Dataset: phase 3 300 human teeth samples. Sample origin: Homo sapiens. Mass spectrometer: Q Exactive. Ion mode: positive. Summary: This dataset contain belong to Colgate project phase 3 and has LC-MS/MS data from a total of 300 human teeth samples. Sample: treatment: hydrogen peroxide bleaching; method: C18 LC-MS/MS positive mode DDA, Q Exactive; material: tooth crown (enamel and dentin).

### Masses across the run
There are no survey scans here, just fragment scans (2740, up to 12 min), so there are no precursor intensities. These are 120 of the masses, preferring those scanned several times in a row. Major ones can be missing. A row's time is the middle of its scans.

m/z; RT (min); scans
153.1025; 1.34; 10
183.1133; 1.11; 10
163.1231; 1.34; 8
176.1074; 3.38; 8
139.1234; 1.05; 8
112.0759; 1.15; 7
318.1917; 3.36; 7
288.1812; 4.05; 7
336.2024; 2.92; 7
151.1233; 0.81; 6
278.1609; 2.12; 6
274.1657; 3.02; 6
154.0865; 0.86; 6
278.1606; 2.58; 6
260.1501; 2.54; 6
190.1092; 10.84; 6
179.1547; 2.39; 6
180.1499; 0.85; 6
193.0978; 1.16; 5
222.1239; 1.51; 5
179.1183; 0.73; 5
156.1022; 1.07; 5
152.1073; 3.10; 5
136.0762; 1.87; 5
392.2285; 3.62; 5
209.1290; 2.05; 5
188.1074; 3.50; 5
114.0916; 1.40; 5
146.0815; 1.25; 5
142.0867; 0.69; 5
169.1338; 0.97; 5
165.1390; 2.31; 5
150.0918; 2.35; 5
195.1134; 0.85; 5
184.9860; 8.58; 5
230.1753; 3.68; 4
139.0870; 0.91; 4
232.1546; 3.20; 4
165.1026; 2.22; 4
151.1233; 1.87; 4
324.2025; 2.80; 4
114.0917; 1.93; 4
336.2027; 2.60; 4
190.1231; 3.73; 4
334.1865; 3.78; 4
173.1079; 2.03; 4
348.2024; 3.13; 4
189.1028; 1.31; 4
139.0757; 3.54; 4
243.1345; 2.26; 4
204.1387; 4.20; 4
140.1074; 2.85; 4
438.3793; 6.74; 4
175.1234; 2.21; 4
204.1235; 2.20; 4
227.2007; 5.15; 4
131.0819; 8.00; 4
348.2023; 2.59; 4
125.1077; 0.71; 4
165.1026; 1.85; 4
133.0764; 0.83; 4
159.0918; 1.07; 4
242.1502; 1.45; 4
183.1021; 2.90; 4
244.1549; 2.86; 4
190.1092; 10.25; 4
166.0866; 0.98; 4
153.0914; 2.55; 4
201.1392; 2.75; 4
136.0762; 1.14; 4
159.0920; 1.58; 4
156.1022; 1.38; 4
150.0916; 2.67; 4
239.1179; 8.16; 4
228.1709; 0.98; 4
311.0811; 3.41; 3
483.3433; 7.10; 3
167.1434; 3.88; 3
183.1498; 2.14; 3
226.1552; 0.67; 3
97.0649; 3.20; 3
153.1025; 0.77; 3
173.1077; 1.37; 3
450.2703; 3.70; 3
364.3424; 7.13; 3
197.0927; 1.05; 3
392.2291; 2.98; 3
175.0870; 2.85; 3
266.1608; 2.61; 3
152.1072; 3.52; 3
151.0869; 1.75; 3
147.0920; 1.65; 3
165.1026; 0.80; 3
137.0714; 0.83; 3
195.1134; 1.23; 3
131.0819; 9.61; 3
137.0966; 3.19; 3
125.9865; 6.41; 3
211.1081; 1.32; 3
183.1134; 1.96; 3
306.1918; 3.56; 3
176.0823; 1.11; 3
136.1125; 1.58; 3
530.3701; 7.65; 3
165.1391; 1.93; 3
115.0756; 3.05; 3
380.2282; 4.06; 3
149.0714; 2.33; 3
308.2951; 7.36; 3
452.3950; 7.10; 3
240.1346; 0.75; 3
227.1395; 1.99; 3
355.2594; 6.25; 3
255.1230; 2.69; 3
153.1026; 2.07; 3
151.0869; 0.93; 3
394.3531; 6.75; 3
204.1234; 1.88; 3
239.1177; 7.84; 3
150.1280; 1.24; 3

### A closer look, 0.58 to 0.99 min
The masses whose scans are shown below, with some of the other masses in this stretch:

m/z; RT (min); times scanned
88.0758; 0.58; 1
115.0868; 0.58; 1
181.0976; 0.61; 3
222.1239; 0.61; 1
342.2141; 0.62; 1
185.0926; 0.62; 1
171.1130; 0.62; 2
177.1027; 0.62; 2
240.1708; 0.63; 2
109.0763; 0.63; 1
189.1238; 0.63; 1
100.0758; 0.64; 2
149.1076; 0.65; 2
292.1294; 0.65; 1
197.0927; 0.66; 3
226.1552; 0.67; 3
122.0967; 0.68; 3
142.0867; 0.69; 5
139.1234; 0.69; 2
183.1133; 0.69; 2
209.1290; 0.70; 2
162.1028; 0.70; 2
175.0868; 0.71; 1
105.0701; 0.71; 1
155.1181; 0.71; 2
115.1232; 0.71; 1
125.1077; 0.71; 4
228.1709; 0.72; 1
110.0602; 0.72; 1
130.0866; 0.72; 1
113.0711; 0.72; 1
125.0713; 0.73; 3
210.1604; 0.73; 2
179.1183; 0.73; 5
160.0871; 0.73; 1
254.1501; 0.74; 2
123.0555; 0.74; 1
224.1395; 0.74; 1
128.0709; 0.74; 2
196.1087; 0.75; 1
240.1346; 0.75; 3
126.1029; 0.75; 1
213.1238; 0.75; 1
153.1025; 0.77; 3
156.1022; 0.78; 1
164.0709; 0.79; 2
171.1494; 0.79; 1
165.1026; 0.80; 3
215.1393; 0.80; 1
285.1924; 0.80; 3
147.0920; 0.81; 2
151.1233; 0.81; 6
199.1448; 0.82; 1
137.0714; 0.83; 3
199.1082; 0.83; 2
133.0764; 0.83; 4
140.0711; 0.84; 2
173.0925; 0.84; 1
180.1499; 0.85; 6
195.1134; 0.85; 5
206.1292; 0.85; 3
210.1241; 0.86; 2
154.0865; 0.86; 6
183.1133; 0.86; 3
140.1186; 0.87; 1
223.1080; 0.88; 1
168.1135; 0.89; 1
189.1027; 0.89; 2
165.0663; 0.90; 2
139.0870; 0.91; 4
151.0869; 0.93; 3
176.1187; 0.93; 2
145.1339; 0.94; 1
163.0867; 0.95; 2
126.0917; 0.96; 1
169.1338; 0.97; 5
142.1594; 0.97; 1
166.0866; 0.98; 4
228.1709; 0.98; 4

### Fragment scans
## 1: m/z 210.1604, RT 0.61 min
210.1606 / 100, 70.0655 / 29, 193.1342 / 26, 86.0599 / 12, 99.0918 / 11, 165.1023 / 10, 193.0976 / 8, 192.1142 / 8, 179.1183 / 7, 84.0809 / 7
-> Ion formula C11H20N3O+; adduct and structure open. (p = 0.91).
Peak assignments:
210.1606 C11H20N3O+ (precursor)
193.1342 C11H17N2O+ (loss of NH3)
179.1183 C10H15N2O+ (loss of CH5N)
165.1023 C9H13N2O+ (loss of C2H7N)
99.0918 C5H11N2+
86.0599 C4H8NO+
84.0809 C5H10N+
70.0655 C4H8N+

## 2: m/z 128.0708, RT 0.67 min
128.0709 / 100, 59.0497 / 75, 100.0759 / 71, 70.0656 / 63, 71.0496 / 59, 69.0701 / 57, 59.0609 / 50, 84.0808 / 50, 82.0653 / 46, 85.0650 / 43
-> Ion formula C6H10NO2+; adduct and structure open. (p = 0.99).
Peak assignments:
128.0709 C6H10NO2+ (precursor)
100.0759 C5H10NO+ (loss of CO)
85.0650 C5H9O+ (loss of HNCO)
84.0808 C5H10N+ (loss of CO2)
82.0653 C5H8N+ (loss of CH2O2)
71.0496 C4H7O+ (loss of C2H3NO)
70.0656 C4H8N+ (loss of C2H2O2)
69.0701 C5H9+ (loss of CHNO2)
59.0497 C3H7O+ (loss of C3H3NO)

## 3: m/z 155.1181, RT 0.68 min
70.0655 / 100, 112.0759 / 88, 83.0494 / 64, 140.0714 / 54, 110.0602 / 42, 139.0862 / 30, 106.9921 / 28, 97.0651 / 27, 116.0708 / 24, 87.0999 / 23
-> Ion formula C8H15N2O+; adduct and structure open. (p = 0.99).
Peak assignments:
139.0862 C7H11N2O+ (loss of CH4)
112.0759 C6H10NO+ (loss of C2H5N)
110.0602 C6H8NO+ (loss of C2H7N)
97.0651 C6H9O+ (loss of C2H6N2)
83.0494 C5H7O+ (loss of C3H8N2)
70.0655 C4H8N+ (loss of C4H7NO)

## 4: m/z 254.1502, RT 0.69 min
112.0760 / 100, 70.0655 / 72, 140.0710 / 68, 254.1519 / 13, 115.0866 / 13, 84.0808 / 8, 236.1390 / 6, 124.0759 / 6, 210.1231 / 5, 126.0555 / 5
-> C12H20N3O3+; most likely C12H19N3O3 as [M+H]+. No structure assigned. (p = 0.91). Likely class: Carboxylic acids and derivatives.
Ranked candidates for C12H19N3O3 [M+H]+:
CC(=O)N1CCCC1C(=O)N1CCCC1C(N)=O: 0.49
CC=C(NC(=O)C1CCCN1C(C)=O)C(=O)NC: 0.03
not listed: 0.48
Peak assignments:
254.1519 C12H20N3O3+ (precursor)
236.1390 C12H18N3O2+ (loss of H2O)
140.0710 C7H10NO2+
126.0555 C6H8NO2+
124.0759 C7H10NO+
115.0866 C5H11N2O+
112.0760 C6H10NO+
84.0808 C5H10N+
70.0655 C4H8N+

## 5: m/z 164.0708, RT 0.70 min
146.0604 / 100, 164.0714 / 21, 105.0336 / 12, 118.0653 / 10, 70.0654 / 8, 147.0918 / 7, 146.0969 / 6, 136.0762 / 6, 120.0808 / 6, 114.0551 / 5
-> Ion formula C9H10NO2+; adduct and structure open. (p = 1.00).
Peak assignments:
164.0714 C9H10NO2+ (precursor)
146.0604 C9H8NO+ (loss of H2O)
136.0762 C8H10NO+ (loss of CO)
120.0808 C8H10N+ (loss of CO2)
118.0653 C8H8N+ (loss of CH2O2)
114.0551 C5H8NO2+ (loss of C4H2)
105.0336 C7H5O+ (loss of C2H5NO)

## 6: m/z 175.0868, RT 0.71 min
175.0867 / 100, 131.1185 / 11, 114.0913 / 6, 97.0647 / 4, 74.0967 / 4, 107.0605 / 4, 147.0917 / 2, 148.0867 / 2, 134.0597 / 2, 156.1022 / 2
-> Best ion formula, uncertain: C10H11N2O+. A better scan would help confirm this.

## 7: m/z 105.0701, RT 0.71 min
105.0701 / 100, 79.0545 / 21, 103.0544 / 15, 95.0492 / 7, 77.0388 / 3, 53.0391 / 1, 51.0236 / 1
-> Ion formula C8H9+; adduct and structure open. (p = 1.00).
Peak assignments:
105.0701 C8H9+ (precursor)
79.0545 C6H7+ (loss of C2H2)
77.0388 C6H5+ (loss of C2H4)
53.0391 C4H5+ (loss of C4H4)

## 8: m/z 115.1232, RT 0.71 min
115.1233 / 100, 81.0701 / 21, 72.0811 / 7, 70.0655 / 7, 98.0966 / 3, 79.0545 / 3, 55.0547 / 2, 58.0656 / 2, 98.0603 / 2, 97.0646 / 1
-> C6H15N2+; most likely C6H14N2 as [M+H]+. No structure assigned.

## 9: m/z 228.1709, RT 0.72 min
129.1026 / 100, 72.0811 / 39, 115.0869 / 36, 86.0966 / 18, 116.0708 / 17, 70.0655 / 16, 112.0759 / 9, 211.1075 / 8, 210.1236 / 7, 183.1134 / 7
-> Best ion formula, uncertain: C11H22N3O2+. (p = 0.87).
Peak assignments:
183.1134 C9H15N2O2+ (loss of C2H7N)
129.1026 C6H13N2O+ (loss of C5H9NO)
116.0708 C5H10NO2+
115.0869 C5H11N2O+
112.0759 C6H10NO+
86.0966 C5H12N+
72.0811 C4H10N+
70.0655 C4H8N+

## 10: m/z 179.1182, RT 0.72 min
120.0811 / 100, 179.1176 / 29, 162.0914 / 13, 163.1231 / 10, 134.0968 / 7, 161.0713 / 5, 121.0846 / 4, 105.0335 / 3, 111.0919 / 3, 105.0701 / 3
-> Ion formula C10H15N2O+; adduct and structure open. (p = 1.00).
Peak assignments:
179.1176 C10H15N2O+ (precursor)
162.0914 C10H12NO+ (loss of NH3)
134.0968 C9H12N+ (loss of CH3NO)
120.0811 C8H10N+ (loss of C2H5NO)

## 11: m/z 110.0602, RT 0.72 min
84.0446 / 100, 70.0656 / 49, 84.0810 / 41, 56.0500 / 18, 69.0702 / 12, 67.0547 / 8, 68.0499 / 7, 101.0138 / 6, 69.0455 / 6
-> Ion formula C6H8NO+; adduct and structure open. (p = 1.00).
Peak assignments:
84.0446 C4H6NO+ (loss of C2H2)
68.0499 C4H6N+ (loss of C2H2O)
67.0547 C5H7+ (loss of HNCO)
56.0500 C3H6N+ (loss of C3H2O)

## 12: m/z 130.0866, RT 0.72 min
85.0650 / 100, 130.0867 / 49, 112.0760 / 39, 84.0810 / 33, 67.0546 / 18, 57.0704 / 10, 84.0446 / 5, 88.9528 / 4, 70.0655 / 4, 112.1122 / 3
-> C6H12NO2+; most likely C6H11NO2 as [M+H]+. No structure assigned. (p = 0.87).
Peak assignments:
130.0867 C6H12NO2+ (precursor)
112.0760 C6H10NO+ (loss of H2O)
85.0650 C5H9O+ (loss of CH3NO)
84.0810 C5H10N+ (loss of CH2O2)
84.0446 C4H6NO+ (loss of C2H6O)
70.0655 C4H8N+ (loss of C2H4O2)
67.0546 C5H7+ (loss of CH5NO2)
57.0704 C4H9+ (loss of C2H3NO2)

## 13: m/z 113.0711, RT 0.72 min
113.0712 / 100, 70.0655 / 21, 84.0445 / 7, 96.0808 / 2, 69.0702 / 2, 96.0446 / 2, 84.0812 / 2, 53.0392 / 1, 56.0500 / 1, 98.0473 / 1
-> Ion formula C5H9N2O+; adduct and structure open. (p = 1.00).
Peak assignments:
113.0712 C5H9N2O+ (precursor)
96.0446 C5H6NO+ (loss of NH3)
84.0445 C4H6NO+ (loss of CH3N)
70.0655 C4H8N+ (loss of HNCO)
56.0500 C3H6N+ (loss of C2H3NO)
53.0392 C4H5+ (loss of CH4N2O)

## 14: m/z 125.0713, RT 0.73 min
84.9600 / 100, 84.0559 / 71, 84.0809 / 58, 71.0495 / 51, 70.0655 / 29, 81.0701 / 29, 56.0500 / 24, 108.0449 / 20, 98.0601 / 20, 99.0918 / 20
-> Best ion formula, uncertain: C6H9N2O+. A better scan would help confirm this.

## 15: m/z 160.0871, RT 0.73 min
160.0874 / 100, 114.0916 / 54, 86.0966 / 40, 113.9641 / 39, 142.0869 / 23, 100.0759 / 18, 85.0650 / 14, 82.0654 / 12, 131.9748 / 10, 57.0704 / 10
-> Ion formula C9H10N3+; adduct and structure open. A better scan would help confirm this.

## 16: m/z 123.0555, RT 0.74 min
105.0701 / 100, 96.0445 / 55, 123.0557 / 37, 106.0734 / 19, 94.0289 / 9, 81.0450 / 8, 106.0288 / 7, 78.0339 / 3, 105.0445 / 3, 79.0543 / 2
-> C6H7N2O+; most likely C6H6N2O as [M+H]+. No structure assigned.

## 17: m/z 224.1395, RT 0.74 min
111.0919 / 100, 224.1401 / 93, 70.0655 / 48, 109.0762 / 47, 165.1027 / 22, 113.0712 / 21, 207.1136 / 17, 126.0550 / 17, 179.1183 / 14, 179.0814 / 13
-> Ion formula C11H18N3O2+; adduct and structure open. (p = 0.91).
Peak assignments:
224.1401 C11H18N3O2+ (precursor)
207.1136 C11H15N2O2+ (loss of NH3)
179.1183 C10H15N2O+ (loss of CH3NO)
179.0814 C9H11N2O2+ (loss of C2H7N)
165.1027 C9H13N2O+ (loss of C2H5NO)
126.0550 C6H8NO2+ (loss of C5H10N2)
113.0712 C5H9N2O+
111.0919 C6H11N2+
109.0762 C6H9N2+
70.0655 C4H8N+

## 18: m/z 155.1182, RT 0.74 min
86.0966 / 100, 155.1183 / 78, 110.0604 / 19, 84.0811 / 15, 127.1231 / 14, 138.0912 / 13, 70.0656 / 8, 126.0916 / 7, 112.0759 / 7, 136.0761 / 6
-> Ion formula C8H15N2O+; adduct and structure open. (p = 1.00).
Peak assignments:
155.1183 C8H15N2O+ (precursor)
138.0912 C8H12NO+ (loss of NH3)
127.1231 C7H15N2+ (loss of CO)
126.0916 C7H12NO+ (loss of CH3N)
112.0759 C6H10NO+ (loss of C2H5N)
110.0604 C6H8NO+ (loss of C2H7N)
86.0966 C5H12N+ (loss of C3H3NO)
84.0811 C5H10N+ (loss of C3H5NO)
70.0656 C4H8N+ (loss of C4H7NO)

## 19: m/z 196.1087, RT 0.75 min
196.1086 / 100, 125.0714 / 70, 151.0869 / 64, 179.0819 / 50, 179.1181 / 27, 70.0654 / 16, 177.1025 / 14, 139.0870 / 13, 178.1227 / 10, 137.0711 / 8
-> Best ion formula, uncertain: C9H14N3O2+. (p = 0.89).
Peak assignments:
196.1086 C9H14N3O2+ (precursor)
179.0819 C9H11N2O2+ (loss of NH3)
151.0869 C8H11N2O+ (loss of CH3NO)
139.0870 C7H11N2O+ (loss of C2H3NO)
137.0711 C7H9N2O+ (loss of C2H5NO)
125.0714 C6H9N2O+ (loss of C3H5NO)
70.0654 C4H8N+

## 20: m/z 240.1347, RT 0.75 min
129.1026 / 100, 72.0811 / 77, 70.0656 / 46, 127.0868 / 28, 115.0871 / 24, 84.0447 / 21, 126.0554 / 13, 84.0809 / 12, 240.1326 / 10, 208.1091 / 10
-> C11H18N3O3+; most likely C11H17N3O3 as [M+H]+. No structure assigned. (p = 0.76).
Ranked candidates for C11H17N3O3 [M+H]+:
O=C1CCC(C(=O)NCC(=O)N2CCCC2)N1: 0.21
not listed: 0.79
Peak assignments:
240.1326 C11H18N3O3+ (precursor)
208.1091 C10H14N3O2+ (loss of CH4O)
129.1026 C6H13N2O+
127.0868 C6H11N2O+
126.0554 C6H8NO2+
115.0871 C5H11N2O+
84.0809 C5H10N+
84.0447 C4H6NO+
72.0811 C4H10N+
70.0656 C4H8N+

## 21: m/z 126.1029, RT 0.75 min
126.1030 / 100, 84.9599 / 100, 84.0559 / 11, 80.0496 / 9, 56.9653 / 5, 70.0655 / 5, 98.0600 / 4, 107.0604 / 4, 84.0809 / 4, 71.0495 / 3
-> Best ion formula, uncertain: C6H12N3+.

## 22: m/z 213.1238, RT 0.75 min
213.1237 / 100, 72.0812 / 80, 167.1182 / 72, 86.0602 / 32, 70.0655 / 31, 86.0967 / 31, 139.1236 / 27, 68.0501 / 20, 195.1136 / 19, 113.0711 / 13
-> C10H17N2O3+; most likely C10H16N2O3 as [M+H]+. No structure assigned. (p = 0.95).
Peak assignments:
213.1237 C10H17N2O3+ (precursor)
195.1136 C10H15N2O2+ (loss of H2O)
167.1182 C9H15N2O+ (loss of CH2O2)
139.1236 C8H15N2+ (loss of C2H2O3)
113.0711 C5H9N2O+
86.0967 C5H12N+
86.0602 C4H8NO+
72.0812 C4H10N+
70.0655 C4H8N+
68.0501 C4H6N+

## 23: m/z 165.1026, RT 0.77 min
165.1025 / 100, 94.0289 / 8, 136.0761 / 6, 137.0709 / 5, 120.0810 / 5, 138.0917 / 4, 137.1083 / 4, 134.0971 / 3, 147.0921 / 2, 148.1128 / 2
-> Ion formula C9H13N2O+; adduct and structure open. May be an in-source fragment. (p = 0.99).
Peak assignments:
165.1025 C9H13N2O+ (precursor)
147.0921 C9H11N2+ (loss of H2O)
138.0917 C8H12NO+ (loss of HCN)
137.1083 C8H13N2+ (loss of CO)
137.0709 C7H9N2O+ (loss of C2H4)
136.0761 C8H10NO+ (loss of CH3N)
120.0810 C8H10N+ (loss of CH3NO)
94.0289 C5H4NO+ (loss of C4H9N)

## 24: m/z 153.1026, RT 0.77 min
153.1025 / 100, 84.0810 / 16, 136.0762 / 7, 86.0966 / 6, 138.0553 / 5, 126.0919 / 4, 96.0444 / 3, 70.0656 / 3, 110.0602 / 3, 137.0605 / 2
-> Ion formula C8H13N2O+; adduct and structure open. (p = 1.00).
Peak assignments:
153.1025 C8H13N2O+ (precursor)
136.0762 C8H10NO+ (loss of NH3)
126.0919 C7H12NO+ (loss of HCN)
110.0602 C6H8NO+ (loss of C2H5N)
96.0444 C5H6NO+ (loss of C3H7N)
86.0966 C5H12N+ (loss of C3HNO)
84.0810 C5H10N+ (loss of C3H3NO)
70.0656 C4H8N+ (loss of C4H5NO)

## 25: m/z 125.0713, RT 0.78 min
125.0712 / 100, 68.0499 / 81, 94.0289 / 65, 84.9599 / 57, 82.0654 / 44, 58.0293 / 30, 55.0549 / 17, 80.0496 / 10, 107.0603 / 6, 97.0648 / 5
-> Ion formula C6H9N2O+; adduct and structure open. May be an in-source fragment. (p = 0.99).
Peak assignments:
125.0712 C6H9N2O+ (precursor)
107.0603 C6H7N2+ (loss of H2O)
94.0289 C5H4NO+ (loss of CH5N)
82.0654 C5H8N+ (loss of HNCO)
80.0496 C5H6N+ (loss of CH3NO)
68.0499 C4H6N+ (loss of C2H3NO)
58.0293 C2H4NO+ (loss of C4H5N)
55.0549 C4H7+ (loss of C2H2N2O)

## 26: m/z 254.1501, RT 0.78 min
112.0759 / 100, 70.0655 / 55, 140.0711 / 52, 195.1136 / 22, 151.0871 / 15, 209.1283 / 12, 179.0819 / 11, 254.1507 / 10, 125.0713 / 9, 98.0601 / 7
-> C12H20N3O3+; most likely C12H19N3O3 as [M+H]+. No structure assigned. (p = 0.89).
Ranked candidates for C12H19N3O3 [M+H]+:
CC(=O)N1CCCC1C(=O)N1CCCC1C(N)=O: 0.49
CC=C(NC(=O)C1CCCN1C(C)=O)C(=O)NC: 0.03
not listed: 0.48
Peak assignments:
254.1507 C12H20N3O3+ (precursor)
209.1283 C11H17N2O2+ (loss of CH3NO)
195.1136 C10H15N2O2+ (loss of C2H5NO)
179.0819 C9H11N2O2+ (loss of C3H9NO)
151.0871 C8H11N2O+
140.0711 C7H10NO2+
125.0713 C6H9N2O+
112.0759 C6H10NO+
98.0601 C5H8NO+
70.0655 C4H8N+

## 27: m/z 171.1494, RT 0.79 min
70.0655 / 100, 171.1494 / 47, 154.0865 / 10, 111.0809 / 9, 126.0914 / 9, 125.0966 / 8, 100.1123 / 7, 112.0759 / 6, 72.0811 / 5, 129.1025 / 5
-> C9H19N2O+; most likely C9H18N2O as [M+H]+. No structure assigned. (p = 0.81).
Peak assignments:
171.1494 C9H19N2O+ (precursor)
129.1025 C6H13N2O+ (loss of C3H6)
126.0914 C7H12NO+ (loss of C2H7N)
125.0966 C8H13O+ (loss of CH6N2)
112.0759 C6H10NO+ (loss of C3H9N)
111.0809 C7H11O+ (loss of C2H8N2)
100.1123 C6H14N+ (loss of C3H5NO)
72.0811 C4H10N+ (loss of C5H9NO)
70.0655 C4H8N+

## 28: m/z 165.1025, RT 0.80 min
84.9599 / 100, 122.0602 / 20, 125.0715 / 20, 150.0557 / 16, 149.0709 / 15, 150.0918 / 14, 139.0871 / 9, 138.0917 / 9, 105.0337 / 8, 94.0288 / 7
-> Best ion formula, uncertain: C9H13N2O+. Much of the strong signal is not assigned to this ion.

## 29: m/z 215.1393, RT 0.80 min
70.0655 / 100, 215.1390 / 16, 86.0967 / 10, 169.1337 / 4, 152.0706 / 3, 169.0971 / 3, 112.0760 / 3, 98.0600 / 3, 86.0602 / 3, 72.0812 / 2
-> C10H18N2O3, [M+H]+: H-Pro-Val-OH or an isomer (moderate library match). CC(C)C(NC(=O)C1CCCN1)C(=O)O.
Peak assignments:
215.1390 C10H19N2O3+ (precursor)
169.1337 C9H17N2O+ (loss of CH2O2)
86.0967 C5H12N+
72.0812 C4H10N+
70.0655 C4H8N+

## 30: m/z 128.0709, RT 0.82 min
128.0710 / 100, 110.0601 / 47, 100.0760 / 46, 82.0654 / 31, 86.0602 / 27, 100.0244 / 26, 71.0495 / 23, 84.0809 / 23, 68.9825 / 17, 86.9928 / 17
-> Ion formula C6H10NO2+; adduct and structure open. May be an in-source fragment. (p = 0.99).
Peak assignments:
128.0710 C6H10NO2+ (precursor)
110.0601 C6H8NO+ (loss of H2O)
100.0760 C5H10NO+ (loss of CO)
86.0602 C4H8NO+ (loss of C2H2O)
84.0809 C5H10N+ (loss of CO2)
82.0654 C5H8N+ (loss of CH2O2)
71.0495 C4H7O+ (loss of C2H3NO)

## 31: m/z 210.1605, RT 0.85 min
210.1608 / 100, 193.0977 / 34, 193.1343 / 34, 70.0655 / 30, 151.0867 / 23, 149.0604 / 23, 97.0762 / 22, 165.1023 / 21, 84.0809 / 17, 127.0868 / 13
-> Best ion formula, uncertain: C11H20N3O+. A better scan would help confirm this. (p = 0.89).
Peak assignments:
210.1608 C11H20N3O+ (precursor)
193.1343 C11H17N2O+ (loss of NH3)
165.1023 C9H13N2O+ (loss of C2H7N)
151.0867 C8H11N2O+ (loss of C3H9N)
127.0868 C6H11N2O+ (loss of C5H9N)
97.0762 C5H9N2+
84.0809 C5H10N+
70.0655 C4H8N+

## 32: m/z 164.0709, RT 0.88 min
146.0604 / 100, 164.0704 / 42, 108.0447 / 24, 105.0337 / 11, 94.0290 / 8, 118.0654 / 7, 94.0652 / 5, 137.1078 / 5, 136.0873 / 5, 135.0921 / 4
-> C9H10NO2+; most likely C9H9NO2 as [M+H]+. No structure assigned. (p = 0.95).
Peak assignments:
164.0704 C9H10NO2+ (precursor)
146.0604 C9H8NO+ (loss of H2O)
118.0654 C8H8N+ (loss of CH2O2)
108.0447 C6H6NO+ (loss of C3H4O)
105.0337 C7H5O+ (loss of C2H5NO)
94.0652 C6H8N+ (loss of C3H2O2)
94.0290 C5H4NO+ (loss of C4H6O)

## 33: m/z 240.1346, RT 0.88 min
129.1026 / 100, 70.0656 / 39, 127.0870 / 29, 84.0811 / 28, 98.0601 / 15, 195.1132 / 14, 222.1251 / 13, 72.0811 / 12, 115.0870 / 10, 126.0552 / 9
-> C11H18N3O3+; most likely C11H17N3O3 as [M+H]+. No structure assigned. (p = 0.73).
Ranked candidates for C11H17N3O3 [M+H]+:
O=C1CCC(C(=O)NCC(=O)N2CCCC2)N1: 0.20
not listed: 0.80
Peak assignments:
222.1251 C11H16N3O2+ (loss of H2O)
195.1132 C10H15N2O2+ (loss of CH3NO)
129.1026 C6H13N2O+
127.0870 C6H11N2O+
126.0552 C6H8NO2+
115.0870 C5H11N2O+
98.0601 C5H8NO+
84.0811 C5H10N+
72.0811 C4H10N+
70.0656 C4H8N+

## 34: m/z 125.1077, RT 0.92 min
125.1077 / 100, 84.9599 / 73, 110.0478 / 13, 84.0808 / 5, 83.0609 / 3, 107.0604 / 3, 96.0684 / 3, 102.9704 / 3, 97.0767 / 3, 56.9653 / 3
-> Best ion formula, uncertain: C7H13N2+. A better scan would help confirm this.

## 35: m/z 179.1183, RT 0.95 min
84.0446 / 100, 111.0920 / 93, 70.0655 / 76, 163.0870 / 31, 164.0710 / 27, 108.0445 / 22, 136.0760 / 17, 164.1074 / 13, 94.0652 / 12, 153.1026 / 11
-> Ion formula C10H15N2O+; adduct and structure open. (p = 0.94).
Peak assignments:
163.0870 C9H11N2O+ (loss of CH4)
153.1026 C8H13N2O+ (loss of C2H2)
136.0760 C8H10NO+ (loss of C2H5N)
111.0920 C6H11N2+ (loss of C4H4O)
108.0445 C6H6NO+ (loss of C4H9N)
94.0652 C6H8N+ (loss of C4H7NO)
84.0446 C4H6NO+ (loss of C6H9N)
70.0655 C4H8N+

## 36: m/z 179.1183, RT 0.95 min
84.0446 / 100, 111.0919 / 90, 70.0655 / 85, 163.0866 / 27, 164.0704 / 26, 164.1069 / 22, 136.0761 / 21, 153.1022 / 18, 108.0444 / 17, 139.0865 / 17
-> Ion formula C10H15N2O+; adduct and structure open. (p = 0.94).
Peak assignments:
163.0866 C9H11N2O+ (loss of CH4)
153.1022 C8H13N2O+ (loss of C2H2)
139.0865 C7H11N2O+ (loss of C3H4)
136.0761 C8H10NO+ (loss of C2H5N)
111.0919 C6H11N2+ (loss of C4H4O)
108.0444 C6H6NO+ (loss of C4H9N)
84.0446 C4H6NO+ (loss of C6H9N)
70.0655 C4H8N+

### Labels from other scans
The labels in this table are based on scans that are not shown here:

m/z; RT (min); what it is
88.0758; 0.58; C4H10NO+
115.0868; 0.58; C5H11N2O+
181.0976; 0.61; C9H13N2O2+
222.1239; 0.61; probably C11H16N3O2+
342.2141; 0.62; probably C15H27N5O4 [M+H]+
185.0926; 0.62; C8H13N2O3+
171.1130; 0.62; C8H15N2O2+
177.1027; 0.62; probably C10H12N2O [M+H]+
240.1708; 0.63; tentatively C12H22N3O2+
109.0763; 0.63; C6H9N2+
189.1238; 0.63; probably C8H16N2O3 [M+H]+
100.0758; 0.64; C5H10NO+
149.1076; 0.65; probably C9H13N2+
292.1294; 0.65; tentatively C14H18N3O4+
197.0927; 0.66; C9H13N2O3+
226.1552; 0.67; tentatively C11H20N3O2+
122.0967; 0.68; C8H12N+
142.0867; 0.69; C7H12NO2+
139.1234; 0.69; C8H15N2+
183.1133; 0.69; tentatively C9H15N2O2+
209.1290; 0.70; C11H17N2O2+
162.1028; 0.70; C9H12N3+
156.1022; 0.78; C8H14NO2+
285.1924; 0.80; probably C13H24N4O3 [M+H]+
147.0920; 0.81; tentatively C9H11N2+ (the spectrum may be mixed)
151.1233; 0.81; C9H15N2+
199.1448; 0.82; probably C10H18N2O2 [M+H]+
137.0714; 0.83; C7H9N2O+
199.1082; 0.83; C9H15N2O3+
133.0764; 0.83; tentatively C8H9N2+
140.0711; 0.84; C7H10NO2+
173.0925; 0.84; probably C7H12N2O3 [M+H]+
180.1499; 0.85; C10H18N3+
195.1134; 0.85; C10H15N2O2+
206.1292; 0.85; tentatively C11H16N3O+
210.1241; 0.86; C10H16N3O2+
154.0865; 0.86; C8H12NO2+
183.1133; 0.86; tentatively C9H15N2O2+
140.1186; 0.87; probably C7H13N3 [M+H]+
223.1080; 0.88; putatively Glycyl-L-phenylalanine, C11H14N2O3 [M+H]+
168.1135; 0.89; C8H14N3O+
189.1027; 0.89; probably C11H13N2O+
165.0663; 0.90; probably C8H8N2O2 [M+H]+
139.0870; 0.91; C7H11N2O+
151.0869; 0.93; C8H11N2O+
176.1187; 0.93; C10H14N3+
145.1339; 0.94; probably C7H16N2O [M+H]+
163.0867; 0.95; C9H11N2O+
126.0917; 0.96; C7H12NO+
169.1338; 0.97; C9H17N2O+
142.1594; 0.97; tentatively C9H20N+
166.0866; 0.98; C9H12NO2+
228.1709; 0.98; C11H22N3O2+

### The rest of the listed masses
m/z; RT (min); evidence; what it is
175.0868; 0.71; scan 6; tentatively C10H11N2O+
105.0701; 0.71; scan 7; C8H9+
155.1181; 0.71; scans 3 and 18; C8H15N2O+
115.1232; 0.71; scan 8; probably C6H14N2 [M+H]+
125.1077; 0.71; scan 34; tentatively C7H13N2+
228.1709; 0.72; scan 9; tentatively C11H22N3O2+
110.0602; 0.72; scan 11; C6H8NO+
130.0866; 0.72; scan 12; probably C6H11NO2 [M+H]+
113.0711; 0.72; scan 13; C5H9N2O+
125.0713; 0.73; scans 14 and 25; tentatively C6H9N2O+
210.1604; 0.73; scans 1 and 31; C11H20N3O+
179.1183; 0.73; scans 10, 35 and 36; C10H15N2O+
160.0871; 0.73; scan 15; probably C9H10N3+
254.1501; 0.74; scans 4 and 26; probably C12H19N3O3 [M+H]+
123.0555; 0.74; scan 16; probably C6H6N2O [M+H]+
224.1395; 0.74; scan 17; C11H18N3O2+
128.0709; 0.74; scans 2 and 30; C6H10NO2+
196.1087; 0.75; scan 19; tentatively C9H14N3O2+
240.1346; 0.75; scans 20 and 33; probably C11H17N3O3 [M+H]+
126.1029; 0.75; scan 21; tentatively C6H12N3+
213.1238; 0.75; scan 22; probably C10H16N2O3 [M+H]+
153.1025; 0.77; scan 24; C8H13N2O+
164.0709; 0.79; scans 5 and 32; probably C9H9NO2 [M+H]+
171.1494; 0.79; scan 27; probably C9H18N2O [M+H]+
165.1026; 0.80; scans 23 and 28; C9H13N2O+
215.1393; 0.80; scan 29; tentatively H-Pro-Val-OH or an isomer, C10H18N2O3 [M+H]+